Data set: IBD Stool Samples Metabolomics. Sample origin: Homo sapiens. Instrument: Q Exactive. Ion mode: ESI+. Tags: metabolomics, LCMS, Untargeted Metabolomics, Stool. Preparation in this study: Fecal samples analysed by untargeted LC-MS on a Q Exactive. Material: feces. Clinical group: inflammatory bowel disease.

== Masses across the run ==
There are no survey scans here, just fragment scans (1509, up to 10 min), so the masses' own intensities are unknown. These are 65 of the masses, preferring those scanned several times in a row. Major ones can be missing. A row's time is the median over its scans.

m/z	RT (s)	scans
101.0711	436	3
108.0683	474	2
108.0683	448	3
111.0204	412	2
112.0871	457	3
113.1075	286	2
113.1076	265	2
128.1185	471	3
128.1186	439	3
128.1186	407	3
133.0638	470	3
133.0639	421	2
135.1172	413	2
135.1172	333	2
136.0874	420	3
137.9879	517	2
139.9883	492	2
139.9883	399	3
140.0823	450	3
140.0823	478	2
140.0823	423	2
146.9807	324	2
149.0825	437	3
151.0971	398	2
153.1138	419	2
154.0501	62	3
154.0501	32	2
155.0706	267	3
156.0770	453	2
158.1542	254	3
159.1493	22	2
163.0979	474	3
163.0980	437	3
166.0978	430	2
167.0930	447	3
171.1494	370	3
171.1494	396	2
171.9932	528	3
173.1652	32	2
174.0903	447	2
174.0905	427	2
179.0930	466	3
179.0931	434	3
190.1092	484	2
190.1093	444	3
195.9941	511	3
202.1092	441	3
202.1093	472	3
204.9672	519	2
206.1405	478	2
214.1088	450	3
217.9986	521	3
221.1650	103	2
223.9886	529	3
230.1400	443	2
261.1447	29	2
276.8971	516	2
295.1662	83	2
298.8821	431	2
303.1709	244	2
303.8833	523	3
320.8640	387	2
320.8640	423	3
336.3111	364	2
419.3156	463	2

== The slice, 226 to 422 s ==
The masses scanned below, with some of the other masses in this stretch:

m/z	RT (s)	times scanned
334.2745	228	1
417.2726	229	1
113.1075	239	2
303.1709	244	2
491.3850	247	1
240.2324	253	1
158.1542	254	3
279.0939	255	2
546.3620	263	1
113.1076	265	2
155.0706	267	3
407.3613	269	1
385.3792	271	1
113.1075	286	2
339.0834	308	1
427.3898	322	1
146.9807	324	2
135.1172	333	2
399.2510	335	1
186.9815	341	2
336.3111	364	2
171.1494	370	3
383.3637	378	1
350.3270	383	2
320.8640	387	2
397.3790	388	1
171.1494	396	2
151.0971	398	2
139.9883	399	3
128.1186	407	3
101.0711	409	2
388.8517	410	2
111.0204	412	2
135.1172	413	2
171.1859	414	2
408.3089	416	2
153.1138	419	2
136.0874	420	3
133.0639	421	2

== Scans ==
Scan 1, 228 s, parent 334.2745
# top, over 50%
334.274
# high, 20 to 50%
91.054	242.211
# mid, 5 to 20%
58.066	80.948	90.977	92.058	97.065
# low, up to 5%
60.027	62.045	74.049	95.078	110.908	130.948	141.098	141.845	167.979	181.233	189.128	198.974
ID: The ion is C21H36NO2+.
Peak formulas, by exact mass:
334.274 = precursor
242.211 = C14H28NO2+ (loss of C7H8)
189.128 = C13H17O+ (loss of C8H19NO)
97.065 = C6H9O+
91.054 = C7H7+
58.066 = C3H8N+
Structure candidates, most likely first:
benzyl-(2-decoxy-2-oxoethyl)-dimethylazanium, CCCCCCCCCCOC(=O)C[N+](C)(C)Cc1ccccc1 as [M]+ 0.22
benzyl-dimethyl-(3-nonoxy-3-oxopropyl)azanium, CCCCCCCCCOC(=O)CC[N+](C)(C)Cc1ccccc1 as [M]+ 0.06
benzyl N-tridecylcarbamate, CCCCCCCCCCCCCNC(=O)OCc1ccccc1 as [M+H]+ 0.05
none of these 0.67

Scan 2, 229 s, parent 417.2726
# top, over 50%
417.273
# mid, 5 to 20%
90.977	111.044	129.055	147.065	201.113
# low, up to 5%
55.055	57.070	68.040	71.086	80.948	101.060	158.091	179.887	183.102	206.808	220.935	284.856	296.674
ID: The ion is C22H38N2NaO4+. Another ion of the same compound would help confirm this.
Peak formulas, by exact mass:
417.273 = precursor
201.113 = C10H17O4+
183.102 = C10H15O3+
147.065 = C6H11O4+
129.055 = C6H9O3+
111.044 = C6H7O2+
101.060 = C5H9O2+
71.086 = C5H11+
57.070 = C4H9+
55.055 = C4H7+

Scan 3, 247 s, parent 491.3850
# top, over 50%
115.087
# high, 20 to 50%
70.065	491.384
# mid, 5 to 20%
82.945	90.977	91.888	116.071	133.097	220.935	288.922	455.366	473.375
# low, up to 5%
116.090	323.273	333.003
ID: Ion formula probably C29H51N2O4+.
Peak formulas, by exact mass:
491.384 = precursor
473.375 = C29H49N2O3+ (loss of H2O)
133.097 = C5H13N2O2+
116.071 = C5H10NO2+
115.087 = C5H11N2O+
70.065 = C4H8N+

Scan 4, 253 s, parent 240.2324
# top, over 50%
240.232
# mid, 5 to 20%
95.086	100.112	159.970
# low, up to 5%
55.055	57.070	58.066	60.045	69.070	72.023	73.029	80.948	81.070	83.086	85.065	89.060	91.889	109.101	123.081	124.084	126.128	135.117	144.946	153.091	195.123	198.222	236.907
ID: The ion is C15H30NO+.
Peak formulas, by exact mass:
240.232 = precursor
198.222 = C13H28N+ (loss of C2H2O)
126.128 = C8H16N+ (loss of C7H14O)
123.081 = C8H11O+
109.101 = C8H13+ (loss of C7H17NO)
100.112 = C6H14N+ (loss of C9H16O)
95.086 = C7H11+ (loss of C8H19NO)
85.065 = C5H9O+ (loss of C10H21N)
83.086 = C6H11+ (loss of C9H19NO)
81.070 = C6H9+ (loss of C9H21NO)
69.070 = C5H9+ (loss of C10H21NO)
60.045 = C2H6NO+ (loss of C13H24)
58.066 = C3H8N+ (loss of C12H22O)
57.070 = C4H9+ (loss of C11H21NO)
55.055 = C4H7+ (loss of C11H23NO)

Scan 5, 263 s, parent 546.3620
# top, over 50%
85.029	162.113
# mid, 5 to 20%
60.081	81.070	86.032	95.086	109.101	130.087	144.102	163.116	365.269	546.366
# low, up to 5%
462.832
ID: Small ions: 162.113 C7H16NO3+, 144.102 C7H14NO2+, 130.087 C6H12NO2+, 109.101 C8H13+, 95.086 C7H11+, 85.029 C4H5O2+, 81.070 C6H9+, 60.081 C3H10N+. Possible markers: 85.029 (the acylcarnitine marker). Ranked ion formulas (unconfirmed): C26H53NNaO9+ 0.42; C32H52NO4S+ 0.40. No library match.

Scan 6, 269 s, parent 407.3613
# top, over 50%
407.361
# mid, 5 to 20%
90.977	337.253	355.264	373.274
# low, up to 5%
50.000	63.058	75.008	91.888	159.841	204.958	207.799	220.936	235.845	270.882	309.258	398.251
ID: The ion is C23H48N2NaO2+. Another ion of the same compound would help confirm this.

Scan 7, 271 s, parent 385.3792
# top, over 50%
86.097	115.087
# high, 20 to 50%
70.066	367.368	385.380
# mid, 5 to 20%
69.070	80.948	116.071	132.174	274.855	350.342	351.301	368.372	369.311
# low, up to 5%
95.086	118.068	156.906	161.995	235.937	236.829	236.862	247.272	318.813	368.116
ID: C23H49N2O2+; most likely C23H48N2O2 as [M+H]+. No structure assigned. Likely class: Fatty Acyls.
Peak formulas, by exact mass:
385.380 = precursor
367.368 = C23H47N2O+ (loss of H2O)
350.342 = C23H44NO+ (loss of H2O + NH3)
116.071 = C5H10NO2+
115.087 = C5H11N2O+
95.086 = C7H11+
86.097 = C5H12N+
70.066 = C4H8N+
69.070 = C5H9+
Structure candidates for C23H48N2O2 [M+H]+, most likely first:
CCCCCCC(O)CCCCCCCCCCC(=O)NCCCCCN (in silico) 0.13
CCCCCCCCCCCCCCCC(O)CC(=O)NCCCCCN (in silico) 0.06
none of these 0.81

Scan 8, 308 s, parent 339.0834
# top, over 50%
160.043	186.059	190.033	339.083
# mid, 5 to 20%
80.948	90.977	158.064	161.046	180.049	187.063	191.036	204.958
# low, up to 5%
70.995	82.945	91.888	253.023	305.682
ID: Formula C15H18N2O3S2, ion [M+H]+. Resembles Pyochelin Methyl Ester (COC(=O)C1CSC(C2CSC(c3ccccc3O)=N2)N1C) but not peak for peak; possibly an isomer.
Peak formulas, by exact mass:
339.083 = precursor
190.033 = C10H8NOS+ (loss of C5H11NO2S)
186.059 = C8H12NO2S+ (loss of C7H7NOS)
180.049 = C9H10NOS+ (loss of C6H9NO2S)
160.043 = C6H10NO2S+ (loss of C9H9NOS)
158.064 = C7H12NOS+ (loss of C8H7NO2S)
70.995 = C3H3S+

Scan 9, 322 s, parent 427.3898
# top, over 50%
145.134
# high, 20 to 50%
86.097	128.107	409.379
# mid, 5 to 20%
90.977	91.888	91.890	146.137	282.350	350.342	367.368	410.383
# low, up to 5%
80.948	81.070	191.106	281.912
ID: C25H51N2O3+; most likely C25H50N2O3 as [M+H]+. No structure assigned.
Peak formulas, by exact mass:
409.379 = C25H49N2O2+ (loss of H2O)
367.368 = C23H47N2O+ (loss of C2H4O2)
350.342 = C23H44NO+ (loss of C2H7NO2)
191.106 = C12H15O2+
145.134 = C7H17N2O+
128.107 = C7H14NO+
86.097 = C5H12N+
81.070 = C6H9+
Structure candidates for C25H50N2O3 [M+H]+, most likely first:
CCCCCCC(O)CCCCCCCCCCC(=O)NCCCCCNC(C)=O (in silico) 0.13
none of these 0.87

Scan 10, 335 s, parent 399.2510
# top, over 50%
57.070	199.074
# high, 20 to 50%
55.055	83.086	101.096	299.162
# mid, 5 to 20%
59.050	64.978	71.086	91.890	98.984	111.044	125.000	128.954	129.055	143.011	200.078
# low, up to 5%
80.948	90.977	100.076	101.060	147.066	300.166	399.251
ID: The ion is C18H40O7P+. Likely class: Organic phosphoric acids and derivatives.
Peak formulas, by exact mass:
399.251 = precursor
299.162 = C12H28O6P+ (loss of C6H12O)
199.074 = C6H16O5P+
147.066 = C6H11O4+
143.011 = C2H8O5P+
129.055 = C6H9O3+
125.000 = C2H6O4P+
111.044 = C6H7O2+
101.096 = C6H13O+
101.060 = C5H9O2+
98.984 = H4O4P+
83.086 = C6H11+
71.086 = C5H11+
59.050 = C3H7O+
57.070 = C4H9+
55.055 = C4H7+

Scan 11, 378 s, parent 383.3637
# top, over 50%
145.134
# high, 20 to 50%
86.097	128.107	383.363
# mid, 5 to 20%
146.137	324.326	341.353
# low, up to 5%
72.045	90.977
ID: C23H47N2O2+; most likely C23H46N2O2 as [M+H]+. No structure assigned.
Peak formulas, by exact mass:
383.363 = precursor
341.353 = C21H45N2O+ (loss of C2H2O)
324.326 = C21H42NO+ (loss of C2H5NO)
145.134 = C7H17N2O+
128.107 = C7H14NO+
86.097 = C5H12N+
72.045 = C3H6NO+
Structure candidates for C23H46N2O2 [M+H]+, most likely first:
CCCCCCCCCCCCCCCC(=O)NCCCCCNC(C)=O (in silico) 0.19
none of these 0.81

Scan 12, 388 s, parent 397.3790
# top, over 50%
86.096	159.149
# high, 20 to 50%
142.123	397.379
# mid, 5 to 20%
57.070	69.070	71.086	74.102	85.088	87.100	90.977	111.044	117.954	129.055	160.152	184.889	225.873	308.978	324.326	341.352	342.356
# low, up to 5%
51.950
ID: C24H49N2O2+; most likely C24H48N2O2 as [M+H]+. No structure assigned.
Peak formulas, by exact mass:
397.379 = precursor
341.352 = C21H45N2O+ (loss of C3H4O)
324.326 = C21H42NO+ (loss of C3H7NO)
159.149 = C8H19N2O+
142.123 = C8H16NO+
111.044 = C6H7O2+
86.096 = C5H12N+
71.086 = C5H11+
69.070 = C5H9+
57.070 = C4H9+
Structure candidates for C24H48N2O2 [M+H]+, most likely first:
CCCCCCCCCCCCCCCC(=O)NCCCCCNC(=O)CC (in silico) 0.13
none of these 0.87

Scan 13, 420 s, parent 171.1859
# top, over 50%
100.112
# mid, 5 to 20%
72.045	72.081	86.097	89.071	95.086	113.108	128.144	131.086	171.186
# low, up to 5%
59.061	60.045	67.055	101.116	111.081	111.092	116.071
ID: The ion is C10H23N2+.
Peak formulas, by exact mass:
171.186 = precursor
128.144 = C8H18N+ (loss of C2H5N)
113.108 = C6H13N2+ (loss of C4H10)
100.112 = C6H14N+ (loss of C4H9N)
86.097 = C5H12N+ (loss of C5H11N)
72.081 = C4H10N+ (loss of C6H13N)
67.055 = C5H7+
59.061 = C2H7N2+ (loss of C8H16)

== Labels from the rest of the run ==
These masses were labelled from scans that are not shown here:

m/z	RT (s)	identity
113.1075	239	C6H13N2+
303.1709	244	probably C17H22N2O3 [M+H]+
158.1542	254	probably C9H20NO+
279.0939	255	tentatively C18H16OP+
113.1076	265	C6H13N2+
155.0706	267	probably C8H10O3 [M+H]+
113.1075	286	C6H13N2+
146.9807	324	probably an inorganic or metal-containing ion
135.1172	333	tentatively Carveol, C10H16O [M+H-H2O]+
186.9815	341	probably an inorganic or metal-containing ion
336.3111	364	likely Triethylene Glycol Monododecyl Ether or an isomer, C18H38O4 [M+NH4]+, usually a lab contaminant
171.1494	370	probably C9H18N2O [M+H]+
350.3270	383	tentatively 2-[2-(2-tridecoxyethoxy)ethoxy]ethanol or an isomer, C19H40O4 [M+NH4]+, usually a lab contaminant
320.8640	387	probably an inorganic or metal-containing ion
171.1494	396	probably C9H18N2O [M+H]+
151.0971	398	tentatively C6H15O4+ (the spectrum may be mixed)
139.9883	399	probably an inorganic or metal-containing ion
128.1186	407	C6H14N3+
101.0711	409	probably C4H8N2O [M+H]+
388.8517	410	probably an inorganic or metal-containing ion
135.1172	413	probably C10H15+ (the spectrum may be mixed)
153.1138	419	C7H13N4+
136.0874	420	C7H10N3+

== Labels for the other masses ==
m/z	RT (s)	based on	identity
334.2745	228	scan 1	C21H36NO2+
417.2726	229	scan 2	probably C22H38N2NaO4+
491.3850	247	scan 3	tentatively C29H51N2O4+
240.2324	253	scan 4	C15H30NO+
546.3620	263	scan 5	unassigned
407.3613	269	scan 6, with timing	probably [M+Na]+ of the molecule that gives 385.3792 (C23H48N2O2)
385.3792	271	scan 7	probably C23H48N2O2 [M+H]+
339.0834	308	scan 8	tentatively Pyochelin Methyl Ester or an isomer, C15H18N2O3S2 [M+H]+
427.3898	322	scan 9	probably C25H50N2O3 [M+H]+
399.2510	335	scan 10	C18H40O7P+
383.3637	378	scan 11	probably C23H46N2O2 [M+H]+
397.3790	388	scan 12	probably C24H48N2O2 [M+H]+
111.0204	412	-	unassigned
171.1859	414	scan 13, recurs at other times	C10H23N2+ (perhaps background, or a peak's tail)
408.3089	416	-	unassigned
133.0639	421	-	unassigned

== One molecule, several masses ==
- At 271 s, 2 masses probably come from one molecule, C23H48N2O2: 385.3792 [M+H]+ and 407.3613 [M+Na]+.